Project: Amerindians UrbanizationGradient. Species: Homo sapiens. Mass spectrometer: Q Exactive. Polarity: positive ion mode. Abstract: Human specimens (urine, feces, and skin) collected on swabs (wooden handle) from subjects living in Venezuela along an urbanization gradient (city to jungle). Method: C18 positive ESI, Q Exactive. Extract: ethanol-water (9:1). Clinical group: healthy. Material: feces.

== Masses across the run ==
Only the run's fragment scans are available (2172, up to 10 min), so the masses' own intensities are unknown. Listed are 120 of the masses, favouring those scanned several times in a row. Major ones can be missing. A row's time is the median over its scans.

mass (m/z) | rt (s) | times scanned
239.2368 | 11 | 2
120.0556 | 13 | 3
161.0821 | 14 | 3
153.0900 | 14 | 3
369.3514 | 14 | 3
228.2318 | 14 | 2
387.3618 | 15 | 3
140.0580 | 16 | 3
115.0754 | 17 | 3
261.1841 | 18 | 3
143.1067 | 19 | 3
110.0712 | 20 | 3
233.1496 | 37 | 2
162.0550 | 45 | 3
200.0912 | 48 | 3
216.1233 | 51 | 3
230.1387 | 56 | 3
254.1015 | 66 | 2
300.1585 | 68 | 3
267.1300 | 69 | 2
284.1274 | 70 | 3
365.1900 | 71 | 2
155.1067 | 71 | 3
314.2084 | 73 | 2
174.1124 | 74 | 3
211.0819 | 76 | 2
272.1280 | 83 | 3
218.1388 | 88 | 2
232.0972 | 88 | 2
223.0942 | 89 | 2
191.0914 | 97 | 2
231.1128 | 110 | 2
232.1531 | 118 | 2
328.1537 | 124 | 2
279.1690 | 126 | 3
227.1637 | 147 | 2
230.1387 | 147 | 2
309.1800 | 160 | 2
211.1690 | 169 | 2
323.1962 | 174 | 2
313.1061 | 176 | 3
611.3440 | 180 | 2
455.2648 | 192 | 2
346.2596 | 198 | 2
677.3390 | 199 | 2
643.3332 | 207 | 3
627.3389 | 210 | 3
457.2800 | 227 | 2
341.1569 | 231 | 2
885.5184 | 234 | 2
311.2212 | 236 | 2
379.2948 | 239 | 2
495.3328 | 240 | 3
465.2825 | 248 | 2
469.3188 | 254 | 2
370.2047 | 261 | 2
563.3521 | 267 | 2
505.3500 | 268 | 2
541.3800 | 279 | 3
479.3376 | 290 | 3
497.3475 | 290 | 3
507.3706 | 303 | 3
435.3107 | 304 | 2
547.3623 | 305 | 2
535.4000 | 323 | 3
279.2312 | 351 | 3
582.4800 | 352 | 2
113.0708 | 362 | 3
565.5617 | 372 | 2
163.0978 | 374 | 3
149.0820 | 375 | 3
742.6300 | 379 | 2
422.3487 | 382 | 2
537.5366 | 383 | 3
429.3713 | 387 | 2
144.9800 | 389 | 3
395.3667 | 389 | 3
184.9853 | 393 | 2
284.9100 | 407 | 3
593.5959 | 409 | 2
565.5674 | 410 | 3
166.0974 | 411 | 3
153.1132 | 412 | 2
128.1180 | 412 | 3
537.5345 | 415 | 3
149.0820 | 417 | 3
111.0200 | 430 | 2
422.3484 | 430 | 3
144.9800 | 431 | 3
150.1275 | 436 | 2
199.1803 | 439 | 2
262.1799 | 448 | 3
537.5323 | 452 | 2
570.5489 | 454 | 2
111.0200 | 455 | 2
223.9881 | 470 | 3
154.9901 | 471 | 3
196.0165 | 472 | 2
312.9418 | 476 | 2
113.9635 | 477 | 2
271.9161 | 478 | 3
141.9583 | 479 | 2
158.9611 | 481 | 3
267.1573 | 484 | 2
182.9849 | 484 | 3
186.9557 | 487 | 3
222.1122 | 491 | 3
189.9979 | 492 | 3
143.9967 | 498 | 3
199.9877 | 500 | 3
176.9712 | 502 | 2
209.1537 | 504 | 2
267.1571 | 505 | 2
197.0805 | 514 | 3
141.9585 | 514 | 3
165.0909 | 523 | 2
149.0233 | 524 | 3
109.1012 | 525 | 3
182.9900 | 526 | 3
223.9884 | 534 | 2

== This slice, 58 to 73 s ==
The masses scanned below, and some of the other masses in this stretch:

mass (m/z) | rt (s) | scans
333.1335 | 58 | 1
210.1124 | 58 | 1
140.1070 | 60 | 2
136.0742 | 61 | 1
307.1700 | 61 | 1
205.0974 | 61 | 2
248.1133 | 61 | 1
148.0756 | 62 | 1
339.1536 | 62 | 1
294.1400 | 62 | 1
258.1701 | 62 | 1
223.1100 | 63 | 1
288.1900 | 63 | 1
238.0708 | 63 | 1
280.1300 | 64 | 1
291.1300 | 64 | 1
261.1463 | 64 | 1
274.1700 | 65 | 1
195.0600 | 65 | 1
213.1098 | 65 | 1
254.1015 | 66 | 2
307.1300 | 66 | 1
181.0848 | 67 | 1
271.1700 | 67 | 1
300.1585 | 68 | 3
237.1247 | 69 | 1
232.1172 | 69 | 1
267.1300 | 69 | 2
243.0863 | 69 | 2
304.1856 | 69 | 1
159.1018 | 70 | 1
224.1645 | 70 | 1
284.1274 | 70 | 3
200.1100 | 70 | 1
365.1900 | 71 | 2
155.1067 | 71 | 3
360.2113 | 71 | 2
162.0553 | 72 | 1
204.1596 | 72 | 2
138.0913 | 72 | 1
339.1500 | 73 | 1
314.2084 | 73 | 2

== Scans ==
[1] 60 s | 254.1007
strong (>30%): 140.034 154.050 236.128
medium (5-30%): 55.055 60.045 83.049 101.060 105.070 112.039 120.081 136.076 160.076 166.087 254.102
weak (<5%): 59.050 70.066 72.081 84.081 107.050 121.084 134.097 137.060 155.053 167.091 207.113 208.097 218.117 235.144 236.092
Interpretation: Likely formula C12H15NO5 ([M+H]+, ion C12H16NO5+).
Assigned peaks:
- 55.055: C4H7+
- 60.045: C2H6NO+
- 83.049: C5H7O+
- 101.060: C5H9O2+
- 105.070: C8H9+
- 112.039: C5H6NO2+
- 120.081: C8H10N+
- 136.076: C8H10NO+
- 140.034: C6H6NO3+
- 154.050: C7H8NO3+
- 160.076: C10H10NO+ loss of C2H6O4
- 166.087: C9H12NO2+ loss of C3H4O3
- 254.102: C12H16NO5+ (precursor)

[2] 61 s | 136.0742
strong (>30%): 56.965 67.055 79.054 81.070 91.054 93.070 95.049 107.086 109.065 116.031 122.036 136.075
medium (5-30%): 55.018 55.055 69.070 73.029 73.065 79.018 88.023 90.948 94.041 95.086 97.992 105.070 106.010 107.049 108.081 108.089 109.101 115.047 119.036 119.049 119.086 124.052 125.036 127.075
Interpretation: Low-mass fragments fit 109.065 C7H9O+, 107.049 C7H7O+, 105.070 C8H9+, 95.049 C6H7O+, 93.070 C7H9+, 91.054 C7H7+, 81.070 C6H9+, 79.054 C6H7+, 79.018 C5H3O+, 73.065 C4H9O+, 69.070 C5H9+, 67.055 C5H7+, 55.055 C4H7+, 55.018 C3H3O+.

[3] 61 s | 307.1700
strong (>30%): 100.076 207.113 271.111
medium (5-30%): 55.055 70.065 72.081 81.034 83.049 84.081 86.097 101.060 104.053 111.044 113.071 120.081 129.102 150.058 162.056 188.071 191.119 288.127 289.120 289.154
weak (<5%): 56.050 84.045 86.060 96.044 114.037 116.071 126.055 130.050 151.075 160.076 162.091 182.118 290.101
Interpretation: Low-mass fragments fit 129.102 C6H13N2O+, 120.081 C8H10N+, 113.071 C5H9N2O+, 111.044 C6H7O2+, 101.060 C5H9O2+, 100.076 C5H10NO+, 86.097 C5H12N+, 84.081 C5H10N+, 83.049 C5H7O+, 81.034 C5H5O+, 72.081 C4H10N+, 70.065 C4H8N+, 55.055 C4H7+.

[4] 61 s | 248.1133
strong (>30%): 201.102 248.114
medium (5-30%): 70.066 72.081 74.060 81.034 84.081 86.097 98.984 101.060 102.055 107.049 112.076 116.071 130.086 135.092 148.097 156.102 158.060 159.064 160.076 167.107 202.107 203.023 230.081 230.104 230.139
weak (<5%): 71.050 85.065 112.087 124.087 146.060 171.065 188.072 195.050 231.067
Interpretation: Tentative composition C10H18NO6+. Likely class: Carboxylic acids and derivatives.
Assigned peaks:
- 70.066: C4H8N+
- 71.050: C4H7O+
- 72.081: C4H10N+
- 74.060: C3H8NO+
- 81.034: C5H5O+
- 84.081: C5H10N+
- 85.065: C5H9O+
- 86.097: C5H12N+
- 101.060: C5H9O2+
- 102.055: C4H8NO2+
- 107.049: C7H7O+
- 112.076: C6H10NO+
- 116.071: C5H10NO2+
- 130.086: C6H12NO2+
- 146.060: C9H8NO+
- 148.097: C6H14NO3+
- 156.102: C8H14NO2+ loss of C2H4O4
- 158.060: C10H8NO+
- 171.065: C8H11O4+ loss of C2H7NO2
- 248.114: C10H18NO6+ (precursor)

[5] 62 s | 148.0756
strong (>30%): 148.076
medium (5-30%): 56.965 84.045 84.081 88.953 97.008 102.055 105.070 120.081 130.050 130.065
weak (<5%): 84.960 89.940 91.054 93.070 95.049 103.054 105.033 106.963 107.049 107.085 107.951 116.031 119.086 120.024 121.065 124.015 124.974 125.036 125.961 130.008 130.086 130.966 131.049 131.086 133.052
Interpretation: Likely formula C9H9NO ([M+H]+, ion C9H10NO+).

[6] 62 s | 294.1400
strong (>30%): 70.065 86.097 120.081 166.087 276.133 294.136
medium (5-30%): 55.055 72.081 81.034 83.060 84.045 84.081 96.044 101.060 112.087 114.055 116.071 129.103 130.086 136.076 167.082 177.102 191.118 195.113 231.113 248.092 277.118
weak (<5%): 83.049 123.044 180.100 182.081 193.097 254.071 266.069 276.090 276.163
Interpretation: Low-mass fragments fit 129.103 C6H13N2O+, 112.087 C5H10N3+, 86.097 C5H12N+, 84.081 C5H10N+, 84.045 C4H6NO+, 83.060 C4H7N2+, 81.034 C5H5O+, 72.081 C4H10N+, 70.065 C4H8N+, 55.055 C4H7+.

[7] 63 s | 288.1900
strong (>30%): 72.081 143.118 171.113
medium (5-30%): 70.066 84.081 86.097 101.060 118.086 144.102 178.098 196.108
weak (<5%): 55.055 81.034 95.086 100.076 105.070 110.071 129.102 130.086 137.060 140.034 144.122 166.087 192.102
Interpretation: [M+H]+ of C13H25N3O4; a weak lead is Ala-Val-Val, CC(N)C(=O)NC(C(=O)NC(C(=O)O)C(C)C)C(C)C or something close to it.
Assigned peaks:
- 70.066: C4H8N+
- 72.081: C4H10N+
- 84.081: C5H10N+
- 86.097: C5H12N+
- 101.060: C5H9O2+
- 110.071: C5H8N3+
- 118.086: C5H12NO2+
- 129.102: C6H13N2O+
- 143.118: C7H15N2O+
- 144.102: C7H14NO2+
- 171.113: C8H15N2O2+

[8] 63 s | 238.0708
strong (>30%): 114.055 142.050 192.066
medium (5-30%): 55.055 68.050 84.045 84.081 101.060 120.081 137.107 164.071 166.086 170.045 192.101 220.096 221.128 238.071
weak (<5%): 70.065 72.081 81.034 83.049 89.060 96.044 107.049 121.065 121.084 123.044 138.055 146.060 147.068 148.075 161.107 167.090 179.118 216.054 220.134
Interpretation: [M+H]+ of C11H11NO5; best candidate, uncertain: O=C(CN1C(=O)CCC1C(=O)O)c1ccco1. Likely class: Carboxylic acids and derivatives.
Assigned peaks:
- 55.055: C4H7+
- 68.050: C4H6N+
- 81.034: C5H5O+
- 84.045: C4H6NO+
- 101.060: C5H9O2+
- 114.055: C5H8NO2+
- 120.081: C8H10N+
- 121.065: C8H9O+
- 142.050: C6H8NO3+ loss of C5H4O2
- 148.075: C9H10NO+ loss of C2H2O4
- 164.071: C9H10NO2+ loss of C2H2O3
- 166.086: C9H12NO2+ loss of C2O3
- 170.045: C7H8NO4+ loss of C4H4O
- 192.066: C10H10NO3+ loss of CH2O2
- 238.071: C11H12NO5+ (precursor)
Candidates for C11H11NO5 [M+H]+, with the chance of each:
- O=C(CN1C(=O)CCC1C(=O)O)c1ccco1 0.55
- other 0.45

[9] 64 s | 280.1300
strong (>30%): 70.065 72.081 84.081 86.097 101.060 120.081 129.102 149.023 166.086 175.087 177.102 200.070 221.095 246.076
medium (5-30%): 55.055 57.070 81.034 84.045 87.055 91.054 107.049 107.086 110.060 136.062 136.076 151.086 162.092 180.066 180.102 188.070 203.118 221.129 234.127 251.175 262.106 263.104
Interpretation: [M+H]+ of C13H17N3O4; a weak lead is asparaginyl-phenylalanine, NC(=O)CC(N)C(=O)NC(Cc1ccccc1)C(=O)O or something close to it. Likely class: Carboxylic acids and derivatives.
Assigned peaks:
- 55.055: C4H7+
- 57.070: C4H9+
- 70.065: C4H8N+
- 72.081: C4H10N+
- 81.034: C5H5O+
- 84.045: C4H6NO+
- 84.081: C5H10N+
- 86.097: C5H12N+
- 87.055: C3H7N2O+
- 91.054: C7H7+
- 101.060: C5H9O2+
- 107.049: C7H7O+
- 107.086: C8H11+
- 110.060: C6H8NO+
- 120.081: C8H10N+
- 129.102: C6H13N2O+
- 136.062: C7H8N2O+•
- 136.076: C8H10NO+
- 149.023: C8H5O3+
- 151.086: C8H11N2O+
- 162.092: C10H12NO+
- 166.086: C9H12NO2+
- 175.087: C10H11N2O+
- 177.102: C10H13N2O+
- 180.066: C9H10NO3+
- 180.102: C10H14NO2+
- 188.070: C11H10NO2+ loss of C2H8N2O2
- 200.070: C12H10NO2+
- 203.118: C12H15N2O+ loss of CH3NO3
- 221.129: C12H17N2O2+ loss of CHNO2
- 263.104: C13H15N2O4+ loss of NH3

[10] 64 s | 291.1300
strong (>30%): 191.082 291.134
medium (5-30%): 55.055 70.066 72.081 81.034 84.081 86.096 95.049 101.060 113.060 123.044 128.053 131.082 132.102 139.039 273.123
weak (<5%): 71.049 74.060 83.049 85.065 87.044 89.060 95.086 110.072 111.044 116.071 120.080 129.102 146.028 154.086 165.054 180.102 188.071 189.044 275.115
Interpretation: Low-mass fragments fit 131.082 C5H11N2O2+, 123.044 C7H7O2+, 120.080 C8H10N+, 116.071 C5H10NO2+, 113.060 C6H9O2+, 111.044 C6H7O2+, 101.060 C5H9O2+, 95.086 C7H11+, 95.049 C6H7O+, 89.060 C4H9O2+, 87.044 C4H7O2+, 86.096 C5H12N+, 85.065 C5H9O+, 84.081 C5H10N+, 83.049 C5H7O+, 81.034 C5H5O+, 74.060 C3H8NO+, 72.081 C4H10N+, 71.049 C4H7O+, 70.066 C4H8N+, 55.055 C4H7+.

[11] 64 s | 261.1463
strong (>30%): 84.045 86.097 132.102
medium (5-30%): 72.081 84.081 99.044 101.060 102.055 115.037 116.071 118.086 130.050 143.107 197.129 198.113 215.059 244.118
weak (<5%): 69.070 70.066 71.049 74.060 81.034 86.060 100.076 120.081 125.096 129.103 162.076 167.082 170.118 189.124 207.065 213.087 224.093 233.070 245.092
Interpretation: [M+H]+ of C11H20N2O5; a weak lead is gamma-Glutamylleucine, CC(C)CC(NC(=O)CCC(N)C(=O)O)C(=O)O or something close to it.
Assigned peaks:
- 70.066: C4H8N+
- 72.081: C4H10N+
- 81.034: C5H5O+
- 84.045: C4H6NO+
- 84.081: C5H10N+
- 86.097: C5H12N+
- 99.044: C5H7O2+
- 101.060: C5H9O2+
- 102.055: C4H8NO2+
- 116.071: C5H10NO2+
- 118.086: C5H12NO2+
- 129.103: C6H13N2O+
- 130.050: C5H8NO3+
- 132.102: C6H14NO2+
- 143.107: C8H15O2+
- 162.076: C6H12NO4+ loss of C5H9NO
- 167.082: C8H11N2O2+
- 197.129: C10H17N2O2+ loss of CH2O2 + H2O
- 198.113: C10H16NO3+ loss of CH5NO2
- 244.118: C11H18NO5+ loss of NH3
Candidates for C11H20N2O5 [M+H]+, with the chance of each:
- gamma-Glutamylleucine, CC(C)CC(NC(=O)CCC(N)C(=O)O)C(=O)O 0.37
- gamma-Glu-Ile, CCC(C)C(NC(=O)CCC(N)C(=O)O)C(=O)O 0.11
- 2-[[(4S)-4-amino-4-carboxybutanoyl]amino]hexanoic acid, CCCCC(NC(=O)CCC(N)C(=O)O)C(=O)O 0.03
- other 0.49

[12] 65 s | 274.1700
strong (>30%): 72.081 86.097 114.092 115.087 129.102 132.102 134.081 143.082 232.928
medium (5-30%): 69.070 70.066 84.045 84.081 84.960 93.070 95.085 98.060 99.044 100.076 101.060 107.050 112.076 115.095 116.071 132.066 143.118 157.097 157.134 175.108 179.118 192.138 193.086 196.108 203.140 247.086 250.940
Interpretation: Low-mass fragments fit 157.134 C8H17N2O+, 143.118 C7H15N2O+, 129.102 C6H13N2O+, 115.087 C5H11N2O+, 114.092 C6H12NO+, 112.076 C6H10NO+, 100.076 C5H10NO+, 98.060 C5H8NO+, 95.085 C7H11+, 93.070 C7H9+, 86.097 C5H12N+, 84.081 C5H10N+, 84.045 C4H6NO+, 72.081 C4H10N+, 70.066 C4H8N+, 69.070 C5H9+.

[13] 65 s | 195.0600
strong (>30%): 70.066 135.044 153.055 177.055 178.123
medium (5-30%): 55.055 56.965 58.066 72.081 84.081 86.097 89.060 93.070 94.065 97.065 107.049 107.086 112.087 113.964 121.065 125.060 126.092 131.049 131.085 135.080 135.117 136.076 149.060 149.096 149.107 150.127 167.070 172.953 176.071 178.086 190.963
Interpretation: Low-mass fragments fit 136.076 C8H10NO+, 121.065 C8H9O+, 107.086 C8H11+, 107.049 C7H7O+, 94.065 C6H8N+, 93.070 C7H9+, 70.066 C4H8N+, 55.055 C4H7+.

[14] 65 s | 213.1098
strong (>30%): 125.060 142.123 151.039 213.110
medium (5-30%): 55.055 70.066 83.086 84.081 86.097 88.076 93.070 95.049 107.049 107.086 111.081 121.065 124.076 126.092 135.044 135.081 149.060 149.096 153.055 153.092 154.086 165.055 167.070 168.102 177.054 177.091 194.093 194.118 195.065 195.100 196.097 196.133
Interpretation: Precursor loses H2O to 195.100. Low-mass fragments fit 153.055 C8H9O3+, 88.076 C4H10NO+, 84.081 C5H10N+, 83.086 C6H11+, 70.066 C4H8N+, 55.055 C4H7+.

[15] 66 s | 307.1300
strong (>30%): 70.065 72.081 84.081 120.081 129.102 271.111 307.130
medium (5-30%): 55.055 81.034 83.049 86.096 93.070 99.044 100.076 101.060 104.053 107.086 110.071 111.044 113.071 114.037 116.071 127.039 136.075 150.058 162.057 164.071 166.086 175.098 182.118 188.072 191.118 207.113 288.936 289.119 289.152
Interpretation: Tentative composition C15H19N2O5+. May be an in-source fragment.
Assigned peaks:
- 55.055: C4H7+
- 70.065: C4H8N+
- 72.081: C4H10N+
- 81.034: C5H5O+
- 83.049: C5H7O+
- 84.081: C5H10N+
- 86.096: C5H12N+
- 93.070: C7H9+
- 99.044: C5H7O2+
- 100.076: C5H10NO+
- 101.060: C5H9O2+
- 107.086: C8H11+
- 111.044: C6H7O2+
- 113.071: C5H9N2O+
- 116.071: C5H10NO2+
- 120.081: C8H10N+
- 127.039: C6H7O3+
- 129.102: C6H13N2O+
- 136.075: C8H10NO+
- 164.071: C9H10NO2+
- 166.086: C9H12NO2+
- 182.118: C10H16NO2+
- 191.118: C11H15N2O+
- 207.113: C11H15N2O2+
- 289.119: C15H17N2O4+ loss of H2O
- 307.130: C15H19N2O5+ (precursor)

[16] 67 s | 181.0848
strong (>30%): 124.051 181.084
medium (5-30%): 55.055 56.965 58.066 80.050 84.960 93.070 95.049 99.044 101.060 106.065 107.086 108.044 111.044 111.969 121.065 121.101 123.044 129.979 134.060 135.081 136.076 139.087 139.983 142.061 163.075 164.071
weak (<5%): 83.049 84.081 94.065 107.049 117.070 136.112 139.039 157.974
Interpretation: Precursor loses H2O to 163.075, CH2O2 to 135.081, C2H4O2 to 121.065. Low-mass fragments fit 142.061 C5H8N3O2+, 139.087 C7H11N2O+, 139.039 C7H7O3+, 136.076 C8H10NO+, 135.081 C9H11O+, 124.051 C5H6N3O+, 123.044 C7H7O2+, 121.101 C9H13+, 121.065 C8H9O+, 117.070 C9H9+, 111.044 C6H7O2+, 108.044 C6H6NO+, 107.086 C8H11+, 107.049 C7H7O+, 106.065 C7H8N+, 101.060 C5H9O2+, 99.044 C5H7O2+, 95.049 C6H7O+, 93.070 C7H9+, 83.049 C5H7O+, 58.066 C3H8N+, 55.055 C4H7+.

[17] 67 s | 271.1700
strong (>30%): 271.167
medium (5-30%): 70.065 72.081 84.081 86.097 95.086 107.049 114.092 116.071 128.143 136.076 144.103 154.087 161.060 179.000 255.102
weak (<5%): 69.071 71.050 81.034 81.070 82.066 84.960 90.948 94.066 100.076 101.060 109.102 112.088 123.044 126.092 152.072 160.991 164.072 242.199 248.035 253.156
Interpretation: Low-mass fragments fit 128.143 C8H18N+, 123.044 C7H7O2+, 109.102 C8H13+, 107.049 C7H7O+, 101.060 C5H9O2+, 95.086 C7H11+, 94.066 C6H8N+, 86.097 C5H12N+, 84.081 C5H10N+, 82.066 C5H8N+, 81.070 C6H9+, 81.034 C5H5O+, 72.081 C4H10N+, 71.050 C4H7O+, 70.065 C4H8N+, 69.071 C5H9+.

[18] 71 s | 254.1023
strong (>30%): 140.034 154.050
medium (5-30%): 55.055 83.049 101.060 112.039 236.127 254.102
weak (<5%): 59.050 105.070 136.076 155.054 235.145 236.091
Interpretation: Ion formula C12H16NO5+; adduct and structure open. Likely class: Pyridines and derivatives.
Assigned peaks:
- 55.055: C4H7+
- 83.049: C5H7O+
- 101.060: C5H9O2+
- 112.039: C5H6NO2+
- 136.076: C8H10NO+
- 140.034: C6H6NO3+
- 154.050: C7H8NO3+
- 254.102: C12H16NO5+ (precursor)

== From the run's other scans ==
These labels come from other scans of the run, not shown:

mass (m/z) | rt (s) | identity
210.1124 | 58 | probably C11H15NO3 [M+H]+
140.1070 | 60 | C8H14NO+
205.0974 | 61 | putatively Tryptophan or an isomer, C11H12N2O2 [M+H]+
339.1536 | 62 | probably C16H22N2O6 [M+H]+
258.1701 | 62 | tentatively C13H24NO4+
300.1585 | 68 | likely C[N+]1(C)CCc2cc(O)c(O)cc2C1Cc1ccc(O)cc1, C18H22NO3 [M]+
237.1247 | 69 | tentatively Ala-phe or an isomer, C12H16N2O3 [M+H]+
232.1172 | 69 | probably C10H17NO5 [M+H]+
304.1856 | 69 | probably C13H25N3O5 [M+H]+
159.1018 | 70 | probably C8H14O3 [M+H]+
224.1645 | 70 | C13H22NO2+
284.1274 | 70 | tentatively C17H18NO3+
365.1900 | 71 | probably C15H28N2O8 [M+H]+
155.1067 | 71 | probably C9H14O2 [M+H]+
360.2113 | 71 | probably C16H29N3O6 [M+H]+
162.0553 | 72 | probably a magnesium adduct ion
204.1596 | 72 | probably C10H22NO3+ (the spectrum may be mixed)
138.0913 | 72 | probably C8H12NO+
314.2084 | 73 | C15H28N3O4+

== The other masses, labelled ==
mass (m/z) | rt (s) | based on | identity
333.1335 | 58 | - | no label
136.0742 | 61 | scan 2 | no label
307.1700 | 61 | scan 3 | no label
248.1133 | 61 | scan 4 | tentatively C10H18NO6+
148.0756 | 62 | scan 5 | probably C9H9NO [M+H]+
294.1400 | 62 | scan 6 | no label
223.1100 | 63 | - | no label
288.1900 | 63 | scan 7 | tentatively Ala-Val-Val or an isomer, C13H25N3O4 [M+H]+
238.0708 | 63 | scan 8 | tentatively O=C(CN1C(=O)CCC1C(=O)O)c1ccco1, C11H11NO5 [M+H]+
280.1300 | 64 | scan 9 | tentatively asparaginyl-phenylalanine or an isomer, C13H17N3O4 [M+H]+
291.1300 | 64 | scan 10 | no label
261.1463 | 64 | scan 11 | tentatively gamma-Glutamylleucine or an isomer, C11H20N2O5 [M+H]+
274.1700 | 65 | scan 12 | no label
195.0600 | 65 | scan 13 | no label
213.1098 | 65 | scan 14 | no label
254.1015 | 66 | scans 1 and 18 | probably C12H15NO5 [M+H]+
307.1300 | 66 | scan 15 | tentatively C15H19N2O5+
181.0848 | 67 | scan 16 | no label
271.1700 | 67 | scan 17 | no label
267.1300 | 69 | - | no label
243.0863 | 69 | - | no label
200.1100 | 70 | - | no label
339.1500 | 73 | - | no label